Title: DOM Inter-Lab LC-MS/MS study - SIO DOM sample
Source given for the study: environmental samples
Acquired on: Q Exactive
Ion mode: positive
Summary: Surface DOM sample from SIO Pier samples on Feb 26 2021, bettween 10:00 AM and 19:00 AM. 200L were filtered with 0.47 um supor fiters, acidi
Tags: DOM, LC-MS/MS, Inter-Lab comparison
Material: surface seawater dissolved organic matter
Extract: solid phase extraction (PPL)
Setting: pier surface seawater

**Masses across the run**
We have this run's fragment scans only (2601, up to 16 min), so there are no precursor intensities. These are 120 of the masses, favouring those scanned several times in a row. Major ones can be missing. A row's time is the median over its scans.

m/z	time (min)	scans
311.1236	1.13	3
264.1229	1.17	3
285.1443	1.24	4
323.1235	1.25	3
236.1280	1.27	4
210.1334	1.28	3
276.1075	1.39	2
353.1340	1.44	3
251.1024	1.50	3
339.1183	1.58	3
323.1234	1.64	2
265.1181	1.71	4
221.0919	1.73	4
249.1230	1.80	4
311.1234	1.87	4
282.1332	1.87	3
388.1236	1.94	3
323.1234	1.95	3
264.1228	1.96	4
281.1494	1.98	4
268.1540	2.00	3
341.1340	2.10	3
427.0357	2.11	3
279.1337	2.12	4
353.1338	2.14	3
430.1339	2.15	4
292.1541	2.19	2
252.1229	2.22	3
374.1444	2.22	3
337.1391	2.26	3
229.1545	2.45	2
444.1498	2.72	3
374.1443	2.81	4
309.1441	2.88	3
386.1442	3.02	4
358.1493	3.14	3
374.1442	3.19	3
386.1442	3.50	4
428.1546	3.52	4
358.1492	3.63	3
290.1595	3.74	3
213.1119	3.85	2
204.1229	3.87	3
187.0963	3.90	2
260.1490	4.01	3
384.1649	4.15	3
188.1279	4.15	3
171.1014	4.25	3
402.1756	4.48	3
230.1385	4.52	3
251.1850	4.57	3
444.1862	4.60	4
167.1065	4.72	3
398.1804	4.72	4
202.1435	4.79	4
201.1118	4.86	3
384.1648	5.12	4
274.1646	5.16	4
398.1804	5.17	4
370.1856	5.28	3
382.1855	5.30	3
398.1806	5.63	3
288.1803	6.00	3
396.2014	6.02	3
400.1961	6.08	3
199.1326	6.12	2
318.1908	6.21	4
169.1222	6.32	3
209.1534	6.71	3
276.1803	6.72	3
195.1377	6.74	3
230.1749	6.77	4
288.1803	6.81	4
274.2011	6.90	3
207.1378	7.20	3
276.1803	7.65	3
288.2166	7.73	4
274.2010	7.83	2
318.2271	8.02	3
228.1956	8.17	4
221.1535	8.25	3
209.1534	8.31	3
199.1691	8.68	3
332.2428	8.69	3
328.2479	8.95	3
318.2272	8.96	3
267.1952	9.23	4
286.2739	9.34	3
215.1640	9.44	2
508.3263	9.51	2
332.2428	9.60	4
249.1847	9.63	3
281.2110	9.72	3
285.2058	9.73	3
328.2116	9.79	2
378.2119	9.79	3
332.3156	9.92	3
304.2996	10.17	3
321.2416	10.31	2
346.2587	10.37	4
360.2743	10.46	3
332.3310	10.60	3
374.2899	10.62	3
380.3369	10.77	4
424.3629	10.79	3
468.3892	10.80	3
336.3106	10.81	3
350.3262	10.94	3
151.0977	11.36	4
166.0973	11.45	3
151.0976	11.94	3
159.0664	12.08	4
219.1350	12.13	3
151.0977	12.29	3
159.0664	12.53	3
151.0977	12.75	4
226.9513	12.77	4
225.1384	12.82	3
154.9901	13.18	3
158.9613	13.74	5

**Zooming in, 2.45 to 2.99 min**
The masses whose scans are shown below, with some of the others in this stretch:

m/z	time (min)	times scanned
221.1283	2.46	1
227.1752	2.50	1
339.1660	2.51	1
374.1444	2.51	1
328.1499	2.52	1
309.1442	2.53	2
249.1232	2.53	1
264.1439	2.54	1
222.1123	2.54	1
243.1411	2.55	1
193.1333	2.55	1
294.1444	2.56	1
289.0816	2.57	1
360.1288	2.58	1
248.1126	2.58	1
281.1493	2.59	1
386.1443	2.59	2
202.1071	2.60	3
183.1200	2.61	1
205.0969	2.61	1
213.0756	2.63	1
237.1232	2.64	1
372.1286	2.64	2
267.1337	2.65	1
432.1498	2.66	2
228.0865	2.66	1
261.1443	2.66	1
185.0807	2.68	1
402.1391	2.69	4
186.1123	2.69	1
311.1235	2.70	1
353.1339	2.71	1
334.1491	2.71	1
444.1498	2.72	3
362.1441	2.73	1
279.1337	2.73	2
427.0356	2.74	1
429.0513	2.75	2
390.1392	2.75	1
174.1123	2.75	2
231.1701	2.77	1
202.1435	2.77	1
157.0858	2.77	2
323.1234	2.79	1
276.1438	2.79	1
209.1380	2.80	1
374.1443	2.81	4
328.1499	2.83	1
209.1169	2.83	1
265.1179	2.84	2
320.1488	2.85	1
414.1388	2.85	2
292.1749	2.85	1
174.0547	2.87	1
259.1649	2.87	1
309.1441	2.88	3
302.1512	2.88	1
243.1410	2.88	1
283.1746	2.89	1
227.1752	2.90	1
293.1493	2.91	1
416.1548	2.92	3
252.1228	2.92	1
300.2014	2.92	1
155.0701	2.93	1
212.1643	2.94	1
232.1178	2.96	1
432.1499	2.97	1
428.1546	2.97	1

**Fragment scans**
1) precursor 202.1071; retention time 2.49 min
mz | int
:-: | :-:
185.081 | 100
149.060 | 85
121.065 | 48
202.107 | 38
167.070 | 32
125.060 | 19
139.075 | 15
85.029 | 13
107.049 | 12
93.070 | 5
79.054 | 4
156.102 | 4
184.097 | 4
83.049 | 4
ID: Composition C9H16NO4+; not identified further. Confidence 1.00.
Assigned peaks:
m/z 79.054 C6H7+ (loss of C3H9NO4)
m/z 85.029 C4H5O2+ (loss of C5H11NO2)
m/z 93.070 C7H9+ (loss of C2H7NO4)
m/z 107.049 C7H7O+
m/z 121.065 C8H9O+
m/z 125.060 C7H9O2+ (loss of C2H7NO2)
m/z 139.075 C8H11O2+ (loss of CH5NO2)
m/z 149.060 C9H9O2+ (loss of 2 H2O + NH3)
m/z 167.070 C9H11O3+ (loss of H2O + NH3)
m/z 185.081 C9H13O4+ (loss of NH3)
m/z 202.107 C9H16NO4+ precursor

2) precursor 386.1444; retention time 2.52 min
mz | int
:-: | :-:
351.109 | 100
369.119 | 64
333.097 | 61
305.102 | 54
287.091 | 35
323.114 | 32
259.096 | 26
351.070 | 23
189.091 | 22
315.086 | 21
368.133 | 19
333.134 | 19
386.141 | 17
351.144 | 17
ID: Likely formula C17H20O9 ([M+NH4]+, ion C17H24NO9+). Confidence 0.97.
Assigned peaks:
m/z 189.091 C12H13O2+ (loss of C5H11NO7)
m/z 259.096 C15H15O4+
m/z 287.091 C16H15O5+
m/z 305.102 C16H17O6+
m/z 315.086 C17H15O6+
m/z 333.097 C17H17O7+ (loss of 2 H2O + NH3)
m/z 368.133 C17H22NO8+ (loss of H2O)
m/z 369.119 C17H21O9+ (loss of NH3)
m/z 386.141 C17H24NO9+ precursor

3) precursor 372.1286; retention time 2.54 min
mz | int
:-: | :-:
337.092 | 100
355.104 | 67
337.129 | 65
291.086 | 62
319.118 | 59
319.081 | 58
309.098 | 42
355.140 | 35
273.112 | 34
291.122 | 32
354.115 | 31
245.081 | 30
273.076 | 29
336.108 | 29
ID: Composition C16H22NO9+; not identified further. Confidence 1.00.
Assigned peaks:
m/z 245.081 C14H13O4+
m/z 273.076 C15H13O5+
m/z 291.086 C15H15O6+
m/z 309.098 C15H17O7+ (loss of CH5NO2)
m/z 319.081 C16H15O7+ (loss of 2 H2O + NH3)
m/z 336.108 C16H18NO7+ (loss of 2 H2O)
m/z 337.092 C16H17O8+ (loss of H2O + NH3)

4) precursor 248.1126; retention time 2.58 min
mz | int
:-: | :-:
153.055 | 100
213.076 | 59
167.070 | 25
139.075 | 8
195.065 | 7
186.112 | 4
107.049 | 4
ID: Mass differences fit H2O + NH3 to 213.076. Low-mass fragments fit 139.075 C8H11O2+. No confident formula. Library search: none.

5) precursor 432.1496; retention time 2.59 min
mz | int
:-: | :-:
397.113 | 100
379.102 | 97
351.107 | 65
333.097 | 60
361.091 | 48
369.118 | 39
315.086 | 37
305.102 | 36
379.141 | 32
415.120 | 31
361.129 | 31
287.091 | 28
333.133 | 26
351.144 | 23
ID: Likely formula C18H22O11 ([M+NH4]+, ion C18H26NO11+). Confidence 0.91.
Assigned peaks:
m/z 287.091 C16H15O5+
m/z 305.102 C16H17O6+
m/z 315.086 C17H15O6+
m/z 333.097 C17H17O7+
m/z 351.107 C17H19O8+
m/z 361.091 C18H17O8+
m/z 369.118 C17H21O9+ (loss of CH5NO2)
m/z 379.102 C18H19O9+ (loss of 2 H2O + NH3)
m/z 397.113 C18H21O10+ (loss of H2O + NH3)

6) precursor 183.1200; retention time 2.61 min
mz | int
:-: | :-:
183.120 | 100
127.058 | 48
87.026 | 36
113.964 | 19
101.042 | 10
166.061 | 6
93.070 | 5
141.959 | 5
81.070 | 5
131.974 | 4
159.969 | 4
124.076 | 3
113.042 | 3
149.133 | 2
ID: Best ion formula, uncertain: C11H19S+. Confidence 0.76.
Assigned peaks:
m/z 81.070 C6H9+ (loss of C5H10S)
m/z 87.026 C4H7S+ (loss of C7H12)
m/z 93.070 C7H9+ (loss of C4H10S)
m/z 101.042 C5H9S+ (loss of C6H10)
m/z 113.042 C6H9S+ (loss of C5H10)
m/z 127.058 C7H11S+ (loss of C4H8)
m/z 149.133 C11H17+ (loss of H2S)
m/z 183.120 C11H19S+ precursor

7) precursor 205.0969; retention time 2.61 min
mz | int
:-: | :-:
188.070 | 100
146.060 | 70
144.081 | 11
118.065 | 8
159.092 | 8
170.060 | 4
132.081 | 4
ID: [M+H]+, C11H12N2O2, NC(Cc1c[nH]c2ccccc12)C(=O)O, Tryptophan [level 2] Alternative with the same formula: O=C(O)CNCc1c[nH]c2ccccc12. Belongs to Organoheterocyclic compounds > Indoles and derivatives.
Assigned peaks:
m/z 118.065 C8H8N+ (loss of C3H5NO2)
m/z 132.081 C9H10N+ (loss of C2H3NO2)
m/z 144.081 C10H10N+ (loss of CH3NO2)
m/z 146.060 C9H8NO+ (loss of C2H5NO)
m/z 159.092 C10H11N2+ (loss of CH2O2)
m/z 170.060 C11H8NO+ (loss of H2O + NH3)
m/z 188.070 C11H10NO2+ (loss of NH3)

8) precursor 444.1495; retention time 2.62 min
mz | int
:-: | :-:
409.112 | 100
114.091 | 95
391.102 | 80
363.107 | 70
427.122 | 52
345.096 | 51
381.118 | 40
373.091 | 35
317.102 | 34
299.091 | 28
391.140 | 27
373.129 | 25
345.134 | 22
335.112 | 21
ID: Composition C19H26NO11+; not identified further. Confidence 1.00.
Assigned peaks:
m/z 299.091 C17H15O5+
m/z 317.102 C17H17O6+
m/z 335.112 C17H19O7+ (loss of C2H7NO4)
m/z 345.096 C18H17O7+
m/z 363.107 C18H19O8+
m/z 373.091 C19H17O8+
m/z 381.118 C18H21O9+ (loss of CH5NO2)
m/z 391.102 C19H19O9+ (loss of 2 H2O + NH3)
m/z 409.112 C19H21O10+ (loss of H2O + NH3)

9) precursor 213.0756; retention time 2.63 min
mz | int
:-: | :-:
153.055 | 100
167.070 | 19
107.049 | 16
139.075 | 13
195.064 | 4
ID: Composition C10H13O5+; not identified further. Confidence 1.00.
Assigned peaks:
m/z 107.049 C7H7O+ (loss of C3H6O4)
m/z 139.075 C8H11O2+ (loss of C2H2O3)
m/z 153.055 C8H9O3+ (loss of C2H4O2)
m/z 167.070 C9H11O3+ (loss of CH2O2)

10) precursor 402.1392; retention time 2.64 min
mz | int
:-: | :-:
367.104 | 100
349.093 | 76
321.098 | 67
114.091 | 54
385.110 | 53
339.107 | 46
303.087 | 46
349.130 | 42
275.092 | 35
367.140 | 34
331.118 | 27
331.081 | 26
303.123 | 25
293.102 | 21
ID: Composition C17H24NO10+; not identified further. Confidence 0.99.
Assigned peaks:
m/z 275.092 C15H15O5+
m/z 293.102 C15H17O6+ (loss of C2H7NO4)
m/z 303.087 C16H15O6+
m/z 321.098 C16H17O7+
m/z 331.081 C17H15O7+
m/z 339.107 C16H19O8+ (loss of CH5NO2)
m/z 349.093 C17H17O8+ (loss of 2 H2O + NH3)

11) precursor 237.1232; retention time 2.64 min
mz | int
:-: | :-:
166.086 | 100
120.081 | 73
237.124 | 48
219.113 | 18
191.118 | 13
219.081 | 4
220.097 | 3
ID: [M+H]+ of C12H16N2O3; a weak lead is Ala-phe, CC(N)C(=O)NC(Cc1ccccc1)C(=O)O or something close to it. Confidence 0.54.
Assigned peaks:
m/z 120.081 C8H10N+ (loss of C4H7NO3)
m/z 166.086 C9H12NO2+ (loss of C3H5NO)
m/z 191.118 C11H15N2O+ (loss of CH2O2)
m/z 219.113 C12H15N2O2+ (loss of H2O)
m/z 237.124 C12H17N2O3+ precursor

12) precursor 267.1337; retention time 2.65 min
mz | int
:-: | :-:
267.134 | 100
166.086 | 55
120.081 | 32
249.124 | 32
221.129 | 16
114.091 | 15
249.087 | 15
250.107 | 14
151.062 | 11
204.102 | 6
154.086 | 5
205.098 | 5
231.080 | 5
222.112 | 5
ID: Likely formula C13H18N2O4 ([M+H]+, ion C13H19N2O4+). Confidence 0.86.
Assigned peaks:
m/z 114.091 C6H12NO+ (loss of C7H7NO3)
m/z 120.081 C8H10N+ (loss of C5H9NO4)
m/z 154.086 C8H12NO2+ (loss of C5H7NO2)
m/z 166.086 C9H12NO2+ (loss of C4H7NO2)
m/z 204.102 C12H14NO2+ (loss of CH5NO2)
m/z 205.098 C11H13N2O2+ (loss of C2H6O2)
m/z 221.129 C12H17N2O2+ (loss of CH2O2)
m/z 222.112 C12H16NO3+ (loss of CH3NO)
m/z 249.124 C13H17N2O3+ (loss of H2O)
m/z 250.107 C13H16NO4+ (loss of NH3)
m/z 267.134 C13H19N2O4+ precursor

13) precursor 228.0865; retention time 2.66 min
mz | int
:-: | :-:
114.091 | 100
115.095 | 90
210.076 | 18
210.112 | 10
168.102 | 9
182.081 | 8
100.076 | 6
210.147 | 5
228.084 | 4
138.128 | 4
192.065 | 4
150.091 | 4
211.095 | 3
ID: Best ion formula, uncertain: C10H14NO5+. Confidence 0.73.
Assigned peaks:
m/z 100.076 C5H10NO+ (loss of C5H4O4)
m/z 114.091 C6H12NO+ (loss of C4H2O4)
m/z 182.081 C9H12NO3+ (loss of CH2O2)
m/z 210.076 C10H12NO4+ (loss of H2O)
m/z 228.084 C10H14NO5+ precursor

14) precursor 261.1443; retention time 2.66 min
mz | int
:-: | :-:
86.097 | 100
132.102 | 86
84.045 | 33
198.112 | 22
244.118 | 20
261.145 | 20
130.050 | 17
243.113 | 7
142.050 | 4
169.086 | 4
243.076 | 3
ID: C11H20N2O5, seen as [M+H]+. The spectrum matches gamma-Glutamylleucine, CC(C)CC(NC(=O)CCC(N)C(=O)O)C(=O)O (MSI level 2). A positional isomer or stereoisomer could give the same spectrum. Class: Organic acids and derivatives > Carboxylic acids and derivatives.
Assigned peaks:
m/z 84.045 C4H6NO+ (loss of C7H15NO4)
m/z 86.097 C5H12N+ (loss of C6H9NO5)
m/z 130.050 C5H8NO3+ (loss of C6H13NO2)
m/z 132.102 C6H14NO2+ (loss of C5H7NO3)
m/z 142.050 C6H8NO3+ (loss of C5H13NO2)
m/z 169.086 C9H13O3+ (loss of C2H8N2O2)
m/z 198.112 C10H16NO3+ (loss of CH5NO2)
m/z 244.118 C11H18NO5+ (loss of NH3)
m/z 261.145 C11H21N2O5+ precursor

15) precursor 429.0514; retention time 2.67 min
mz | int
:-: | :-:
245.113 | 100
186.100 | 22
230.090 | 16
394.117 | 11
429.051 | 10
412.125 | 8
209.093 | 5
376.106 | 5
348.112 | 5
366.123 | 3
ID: Ranked ion formulas (unconfirmed): C17H18ClN2O7S+ 0.13. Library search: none.

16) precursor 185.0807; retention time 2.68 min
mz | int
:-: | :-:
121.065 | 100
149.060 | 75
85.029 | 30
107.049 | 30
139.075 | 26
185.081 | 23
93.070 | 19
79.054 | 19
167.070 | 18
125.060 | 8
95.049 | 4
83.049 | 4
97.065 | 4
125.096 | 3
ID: Level 3: related to the [M+H]+ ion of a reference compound, CC=CC(CC(=O)O)CC(=O)O, with +C (+12.0000 Da). Formula C9H12O4, [M+H]+. The scaffold is a hypothesis.
Assigned peaks:
m/z 79.054 C6H7+ (loss of C3H6O4)
m/z 85.029 C4H5O2+ (loss of C5H8O2)
m/z 93.070 C7H9+ (loss of C2H4O4)
m/z 95.049 C6H7O+ (loss of C3H6O3)
m/z 97.065 C6H9O+ (loss of C3H4O3)
m/z 107.049 C7H7O+ (loss of C2H6O3)
m/z 121.065 C8H9O+ (loss of CH2O2 + H2O)
m/z 125.060 C7H9O2+ (loss of C2H4O2)
m/z 139.075 C8H11O2+ (loss of CH2O2)
m/z 149.060 C9H9O2+ (loss of 2 H2O)
m/z 167.070 C9H11O3+ (loss of H2O)
m/z 185.081 C9H13O4+ precursor

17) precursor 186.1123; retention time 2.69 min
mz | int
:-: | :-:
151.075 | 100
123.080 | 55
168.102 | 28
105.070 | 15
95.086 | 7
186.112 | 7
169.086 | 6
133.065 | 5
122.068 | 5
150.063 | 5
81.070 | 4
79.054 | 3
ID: Composition C9H16NO3+; not identified further. Confidence 1.00.
Assigned peaks:
m/z 95.086 C7H11+ (loss of C2H5NO3)
m/z 105.070 C8H9+
m/z 133.065 C9H9O+ (loss of 2 H2O + NH3)
m/z 151.075 C9H11O2+ (loss of H2O + NH3)
m/z 168.102 C9H14NO2+ (loss of H2O)
m/z 169.086 C9H13O3+ (loss of NH3)
m/z 186.112 C9H16NO3+ precursor

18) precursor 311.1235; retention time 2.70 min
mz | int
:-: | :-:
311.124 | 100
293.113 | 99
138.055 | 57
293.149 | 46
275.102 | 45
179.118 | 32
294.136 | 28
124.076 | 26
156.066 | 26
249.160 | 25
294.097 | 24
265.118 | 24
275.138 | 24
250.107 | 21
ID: Composition C14H19N2O6+; not identified further. Confidence 1.00.
Assigned peaks:
m/z 124.076 C7H10NO+ (loss of C7H9NO5)
m/z 138.055 C7H8NO2+ (loss of C7H11NO4)
m/z 156.066 C7H10NO3+ (loss of C7H9NO3)
m/z 179.118 C10H15N2O+ (loss of C4H4O5)
m/z 250.107 C13H16NO4+ (loss of CH3NO2)
m/z 265.118 C13H17N2O4+ (loss of CH2O2)
m/z 275.102 C14H15N2O4+ (loss of 2 H2O)
m/z 293.113 C14H17N2O5+ (loss of H2O)
m/z 294.097 C14H16NO6+ (loss of NH3)
m/z 311.124 C14H19N2O6+ precursor

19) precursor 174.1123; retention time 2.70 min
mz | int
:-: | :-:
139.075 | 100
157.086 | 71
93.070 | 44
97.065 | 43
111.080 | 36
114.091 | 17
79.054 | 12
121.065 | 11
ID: Likely formula C8H12O3 ([M+NH4]+, ion C8H16NO3+). Confidence 0.93.
Assigned peaks:
m/z 79.054 C6H7+
m/z 93.070 C7H9+
m/z 97.065 C6H9O+ (loss of C2H7NO2)
m/z 111.080 C7H11O+ (loss of CH5NO2)
m/z 121.065 C8H9O+ (loss of 2 H2O + NH3)
m/z 139.075 C8H11O2+ (loss of H2O + NH3)
m/z 157.086 C8H13O3+ (loss of NH3)

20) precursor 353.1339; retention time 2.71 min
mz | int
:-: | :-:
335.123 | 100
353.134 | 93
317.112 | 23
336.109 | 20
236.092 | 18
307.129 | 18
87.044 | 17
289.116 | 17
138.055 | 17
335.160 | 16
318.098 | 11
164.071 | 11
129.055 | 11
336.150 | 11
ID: Composition C16H21N2O7+; not identified further. Confidence 0.96.
Assigned peaks:
m/z 87.044 C4H7O2+
m/z 129.055 C6H9O3+
m/z 138.055 C7H8NO2+
m/z 164.071 C9H10NO2+ (loss of C7H11NO5)
m/z 236.092 C12H14NO4+ (loss of C4H7NO3)
m/z 289.116 C12H19NO7+•
m/z 307.129 C15H19N2O5+ (loss of CH2O2)
m/z 318.098 C16H16NO6+ (loss of H2O + NH3)
m/z 335.123 C16H19N2O6+ (loss of H2O)
m/z 353.134 C16H21N2O7+ precursor

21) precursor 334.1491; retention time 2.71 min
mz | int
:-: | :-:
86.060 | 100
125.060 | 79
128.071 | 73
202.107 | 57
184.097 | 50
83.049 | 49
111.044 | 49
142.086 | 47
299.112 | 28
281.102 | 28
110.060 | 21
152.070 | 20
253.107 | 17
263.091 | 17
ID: Composition C14H24NO8+; not identified further. Confidence 0.91.
Assigned peaks:
m/z 83.049 C5H7O+
m/z 111.044 C6H7O2+
m/z 125.060 C7H9O2+
m/z 152.070 C8H10NO2+ (loss of C6H14O6)
m/z 184.097 C9H14NO3+ (loss of C5H10O5)
m/z 202.107 C9H16NO4+ (loss of C5H8O4)
m/z 253.107 C13H17O5+
m/z 263.091 C14H15O5+
m/z 281.102 C14H17O6+ (loss of 2 H2O + NH3)
m/z 299.112 C14H19O7+ (loss of H2O + NH3)

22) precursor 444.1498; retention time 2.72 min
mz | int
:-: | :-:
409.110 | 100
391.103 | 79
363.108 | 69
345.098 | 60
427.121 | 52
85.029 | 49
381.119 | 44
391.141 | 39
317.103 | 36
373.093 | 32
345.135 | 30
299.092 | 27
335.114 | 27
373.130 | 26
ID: Likely formula C19H22O11 ([M+NH4]+, ion C19H26NO11+). Confidence 0.98.
Assigned peaks:
m/z 85.029 C4H5O2+
m/z 299.092 C17H15O5+
m/z 317.103 C17H17O6+
m/z 345.098 C18H17O7+
m/z 363.108 C18H19O8+
m/z 373.093 C19H17O8+
m/z 391.103 C19H19O9+ (loss of 2 H2O + NH3)

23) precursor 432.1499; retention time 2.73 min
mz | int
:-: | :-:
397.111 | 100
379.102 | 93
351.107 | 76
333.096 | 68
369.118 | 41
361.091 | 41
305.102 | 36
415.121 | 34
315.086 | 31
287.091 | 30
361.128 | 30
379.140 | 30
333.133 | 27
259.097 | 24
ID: Likely formula C18H22O11 ([M+NH4]+, ion C18H26NO11+). Confidence 0.91.
Assigned peaks:
m/z 259.097 C15H15O4+
m/z 287.091 C16H15O5+
m/z 305.102 C16H17O6+
m/z 315.086 C17H15O6+
m/z 333.096 C17H17O7+
m/z 351.107 C17H19O8+
m/z 361.091 C18H17O8+
m/z 369.118 C17H21O9+ (loss of CH5NO2)
m/z 379.102 C18H19O9+ (loss of 2 H2O + NH3)

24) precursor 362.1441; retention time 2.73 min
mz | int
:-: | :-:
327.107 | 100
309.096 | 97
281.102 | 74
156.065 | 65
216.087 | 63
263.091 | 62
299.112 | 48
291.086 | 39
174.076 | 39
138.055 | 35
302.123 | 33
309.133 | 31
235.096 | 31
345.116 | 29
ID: Composition C15H24NO9+; not identified further. Confidence 0.99.
Assigned peaks:
m/z 156.065 C7H10NO3+
m/z 174.076 C7H12NO4+ (loss of C8H12O5)
m/z 216.087 C9H14NO5+ (loss of C6H10O4)
m/z 235.096 C13H15O4+
m/z 263.091 C14H15O5+
m/z 281.102 C14H17O6+
m/z 291.086 C15H15O6+
m/z 299.112 C14H19O7+ (loss of CH5NO2)
m/z 302.123 C13H20NO7+ (loss of C2H4O2)
m/z 309.096 C15H17O7+ (loss of 2 H2O + NH3)
m/z 327.107 C15H19O8+ (loss of H2O + NH3)

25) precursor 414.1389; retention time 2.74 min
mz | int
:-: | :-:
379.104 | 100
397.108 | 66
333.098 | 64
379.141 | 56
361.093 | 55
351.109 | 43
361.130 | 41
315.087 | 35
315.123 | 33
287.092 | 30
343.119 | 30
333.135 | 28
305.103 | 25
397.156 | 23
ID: Likely formula C18H20O10 ([M+NH4]+, ion C18H24NO10+).

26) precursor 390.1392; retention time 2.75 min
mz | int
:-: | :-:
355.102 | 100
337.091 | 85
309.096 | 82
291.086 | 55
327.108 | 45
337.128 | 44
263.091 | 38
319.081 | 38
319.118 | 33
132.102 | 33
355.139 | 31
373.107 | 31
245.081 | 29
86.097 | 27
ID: Composition C16H24NO10+; not identified further. Confidence 1.00.
Assigned peaks:
m/z 245.081 C14H13O4+
m/z 263.091 C14H15O5+
m/z 291.086 C15H15O6+
m/z 309.096 C15H17O7+
m/z 319.081 C16H15O7+
m/z 327.108 C15H19O8+ (loss of CH5NO2)
m/z 337.091 C16H17O8+ (loss of 2 H2O + NH3)
m/z 355.102 C16H19O9+ (loss of H2O + NH3)

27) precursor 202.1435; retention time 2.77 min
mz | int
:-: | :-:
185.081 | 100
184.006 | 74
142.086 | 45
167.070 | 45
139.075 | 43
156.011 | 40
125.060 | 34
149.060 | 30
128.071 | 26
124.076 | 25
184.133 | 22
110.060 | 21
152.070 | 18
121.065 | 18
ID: Best ion formula, uncertain: C10H20NO3+.

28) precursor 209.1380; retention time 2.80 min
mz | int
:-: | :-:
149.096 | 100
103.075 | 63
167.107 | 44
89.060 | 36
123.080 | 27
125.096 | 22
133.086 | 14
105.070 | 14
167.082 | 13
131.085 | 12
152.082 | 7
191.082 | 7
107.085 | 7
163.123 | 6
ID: Likely formula C9H20O5 ([M+H]+, ion C9H21O5+). Confidence 0.94.
Assigned peaks:
m/z 89.060 C4H9O2+ (loss of C5H12O3)
m/z 103.075 C5H11O2+ (loss of C4H10O3)
m/z 105.070 C8H9+
m/z 107.085 C8H11+
m/z 125.096 C8H13O+
m/z 133.086 C6H13O3+ (loss of C3H8O2)
Chance of each structure for C9H20O5 [M+H]+:
COCCOCCOCCOCCO 0.10
none of these 0.90

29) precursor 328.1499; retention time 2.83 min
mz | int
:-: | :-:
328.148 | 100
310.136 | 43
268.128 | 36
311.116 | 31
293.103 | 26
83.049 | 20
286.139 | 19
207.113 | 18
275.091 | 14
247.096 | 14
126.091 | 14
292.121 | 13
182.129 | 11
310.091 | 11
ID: Mass differences fit C2H2O to 286.139. Low-mass fragments fit 126.091 C7H12NO+, 83.049 C5H7O+. No confident formula. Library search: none.

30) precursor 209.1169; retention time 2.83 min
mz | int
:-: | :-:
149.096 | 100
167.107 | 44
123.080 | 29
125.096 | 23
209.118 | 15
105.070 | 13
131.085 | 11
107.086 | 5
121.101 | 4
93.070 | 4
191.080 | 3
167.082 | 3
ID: Likely formula C12H16O3 ([M+H]+, ion C12H17O3+). Confidence 0.81.
Assigned peaks:
m/z 105.070 C8H9+ (loss of C4H8O3)
m/z 107.086 C8H11+ (loss of C4H6O3)
m/z 125.096 C8H13O+ (loss of C4H4O2)
m/z 131.085 C10H11+ (loss of C2H6O3)
m/z 149.096 C10H13O+ (loss of C2H4O2)
m/z 167.107 C10H15O2+ (loss of C2H2O)
m/z 209.118 C12H17O3+ precursor

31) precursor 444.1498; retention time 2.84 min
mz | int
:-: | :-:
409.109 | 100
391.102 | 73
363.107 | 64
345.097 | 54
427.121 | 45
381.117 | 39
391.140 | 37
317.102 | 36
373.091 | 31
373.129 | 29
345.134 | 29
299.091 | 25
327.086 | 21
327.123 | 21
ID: Likely formula C19H22O11 ([M+NH4]+, ion C19H26NO11+). Confidence 0.99.
Assigned peaks:
m/z 299.091 C17H15O5+
m/z 317.102 C17H17O6+
m/z 327.086 C18H15O6+
m/z 345.097 C18H17O7+
m/z 363.107 C18H19O8+
m/z 381.117 C18H21O9+ (loss of CH5NO2)
m/z 391.102 C19H19O9+ (loss of 2 H2O + NH3)

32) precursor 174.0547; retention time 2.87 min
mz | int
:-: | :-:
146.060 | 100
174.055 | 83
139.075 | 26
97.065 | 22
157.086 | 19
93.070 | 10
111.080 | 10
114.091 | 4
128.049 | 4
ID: [M+H]+ of C10H7NO2; a weak lead is 2-quinolinecarboxylic acid, O=C(O)c1ccc2ccccc2n1 or something close to it. Confidence 0.51.
Assigned peaks:
m/z 128.049 C9H6N+ (loss of CH2O2)
m/z 146.060 C9H8NO+ (loss of CO)
m/z 174.055 C10H8NO2+ precursor
Chance of each structure for C10H7NO2 [M+H]+:
2-quinolinecarboxylic acid, O=C(O)c1ccc2ccccc2n1 0.45
none of these 0.55

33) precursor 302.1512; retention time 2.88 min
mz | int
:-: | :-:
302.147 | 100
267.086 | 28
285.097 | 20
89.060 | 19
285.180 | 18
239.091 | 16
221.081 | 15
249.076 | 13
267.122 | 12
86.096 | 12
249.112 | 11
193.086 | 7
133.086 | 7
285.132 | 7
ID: Low-mass fragments fit 133.086 C6H13O3+, 89.060 C4H9O2+, 86.096 C5H12N+. Possible markers: 133.086 (polyethylene glycol unit), 89.060 (polyethylene glycol unit), 86.096 (leucine or isoleucine immonium). No confident formula. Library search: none.

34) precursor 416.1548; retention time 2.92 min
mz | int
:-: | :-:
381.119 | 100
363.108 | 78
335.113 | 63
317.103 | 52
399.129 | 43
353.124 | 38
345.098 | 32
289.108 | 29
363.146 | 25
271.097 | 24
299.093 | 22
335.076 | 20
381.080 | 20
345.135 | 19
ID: Likely formula C18H22O10 ([M+NH4]+, ion C18H26NO10+). Confidence 0.97.
Assigned peaks:
m/z 271.097 C16H15O4+
m/z 289.108 C16H17O5+
m/z 317.103 C17H17O6+
m/z 335.076 C16H15O8+
m/z 335.113 C17H19O7+
m/z 345.098 C18H17O7+
m/z 363.108 C18H19O8+ (loss of 2 H2O + NH3)
m/z 399.129 C18H23O10+ (loss of NH3)

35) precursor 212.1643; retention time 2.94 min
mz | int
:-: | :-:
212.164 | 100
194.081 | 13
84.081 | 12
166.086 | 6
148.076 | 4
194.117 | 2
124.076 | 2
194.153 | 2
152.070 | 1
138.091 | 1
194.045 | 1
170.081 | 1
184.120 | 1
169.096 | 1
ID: Composition C12H22NO2+; not identified further.

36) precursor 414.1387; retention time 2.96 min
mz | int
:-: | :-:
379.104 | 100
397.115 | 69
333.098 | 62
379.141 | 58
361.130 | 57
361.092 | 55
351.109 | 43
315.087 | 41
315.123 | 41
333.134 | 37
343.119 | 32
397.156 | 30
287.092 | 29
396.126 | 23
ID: Likely formula C18H20O10 ([M+NH4]+, ion C18H24NO10+).

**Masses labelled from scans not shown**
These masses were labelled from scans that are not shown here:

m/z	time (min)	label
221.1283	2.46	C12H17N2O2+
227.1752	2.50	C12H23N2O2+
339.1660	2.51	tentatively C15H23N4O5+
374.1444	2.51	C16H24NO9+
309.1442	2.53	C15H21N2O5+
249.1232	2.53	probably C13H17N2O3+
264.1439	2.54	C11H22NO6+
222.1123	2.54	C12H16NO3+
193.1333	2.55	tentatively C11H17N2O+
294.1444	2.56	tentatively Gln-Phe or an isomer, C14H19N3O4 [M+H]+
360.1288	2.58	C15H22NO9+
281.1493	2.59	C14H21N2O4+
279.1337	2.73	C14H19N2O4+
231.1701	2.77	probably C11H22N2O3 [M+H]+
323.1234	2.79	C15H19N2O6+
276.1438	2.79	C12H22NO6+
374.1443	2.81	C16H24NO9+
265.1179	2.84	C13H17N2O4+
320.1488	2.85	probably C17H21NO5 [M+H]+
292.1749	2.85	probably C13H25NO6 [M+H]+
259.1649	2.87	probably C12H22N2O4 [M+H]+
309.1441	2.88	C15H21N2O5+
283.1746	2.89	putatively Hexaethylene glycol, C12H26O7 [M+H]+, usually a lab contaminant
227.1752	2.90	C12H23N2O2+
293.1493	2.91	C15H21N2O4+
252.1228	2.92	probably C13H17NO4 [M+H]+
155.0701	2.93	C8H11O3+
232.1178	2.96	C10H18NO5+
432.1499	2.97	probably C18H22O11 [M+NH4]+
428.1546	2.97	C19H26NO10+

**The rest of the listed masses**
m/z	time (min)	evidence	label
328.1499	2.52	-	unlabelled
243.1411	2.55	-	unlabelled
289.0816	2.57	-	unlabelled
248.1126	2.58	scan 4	unlabelled
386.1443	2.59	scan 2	probably C17H20O9 [M+NH4]+
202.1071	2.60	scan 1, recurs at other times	C9H16NO4+ (perhaps background, or a peak's tail)
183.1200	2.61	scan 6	tentatively C11H19S+
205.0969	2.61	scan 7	putatively Tryptophan or an isomer, C11H12N2O2 [M+H]+
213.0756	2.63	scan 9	C10H13O5+
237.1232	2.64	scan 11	tentatively Ala-phe or an isomer, C12H16N2O3 [M+H]+
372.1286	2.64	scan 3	C16H22NO9+
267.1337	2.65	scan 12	probably C13H18N2O4 [M+H]+
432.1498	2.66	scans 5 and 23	probably C18H22O11 [M+NH4]+
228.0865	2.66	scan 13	tentatively C10H14NO5+
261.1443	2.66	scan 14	putatively gamma-Glutamylleucine or an isomer, C11H20N2O5 [M+H]+
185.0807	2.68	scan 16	probably C9H12O4 [M+H]+
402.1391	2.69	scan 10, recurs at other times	C17H24NO10+ (perhaps background, or a peak's tail)
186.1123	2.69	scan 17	C9H16NO3+
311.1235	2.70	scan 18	C14H19N2O6+
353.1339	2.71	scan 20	C16H21N2O7+
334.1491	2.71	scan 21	C14H24NO8+
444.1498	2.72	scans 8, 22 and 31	probably C19H22O11 [M+NH4]+
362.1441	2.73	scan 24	C15H24NO9+
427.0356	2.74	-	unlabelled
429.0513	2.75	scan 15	unlabelled
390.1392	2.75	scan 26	C16H24NO10+
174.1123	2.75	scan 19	probably C8H12O3 [M+NH4]+
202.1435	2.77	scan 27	tentatively C10H20NO3+
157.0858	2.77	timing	probably [M+H]+ of the molecule that gives 174.1123 (C8H12O3)
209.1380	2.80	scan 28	probably C9H20O5 [M+H]+
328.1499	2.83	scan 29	unlabelled
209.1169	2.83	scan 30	probably C12H16O3 [M+H]+
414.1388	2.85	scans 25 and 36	probably C18H20O10 [M+NH4]+
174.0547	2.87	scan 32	tentatively 2-quinolinecarboxylic acid or an isomer, C10H7NO2 [M+H]+
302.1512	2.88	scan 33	unlabelled
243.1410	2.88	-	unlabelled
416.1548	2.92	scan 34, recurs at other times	probably C18H22O10 [M+NH4]+ (perhaps background, or a peak's tail)
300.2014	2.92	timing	probably [M+NH4]+ of the molecule that gives 283.1746 (putatively Hexaethylene glycol), usually a lab contaminant
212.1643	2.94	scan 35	probably C12H22NO2+

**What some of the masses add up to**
- At 2.75 min, 2 masses probably come from one molecule, C8H12O3: 174.1123 [M+NH4]+ and 157.0858 [M+H]+.
- At 2.89 min, 2 masses probably come from one molecule, putatively Hexaethylene glycol (C12H26O7), usually a lab contaminant: 283.1746 [M+H]+ and 300.2014 [M+NH4]+.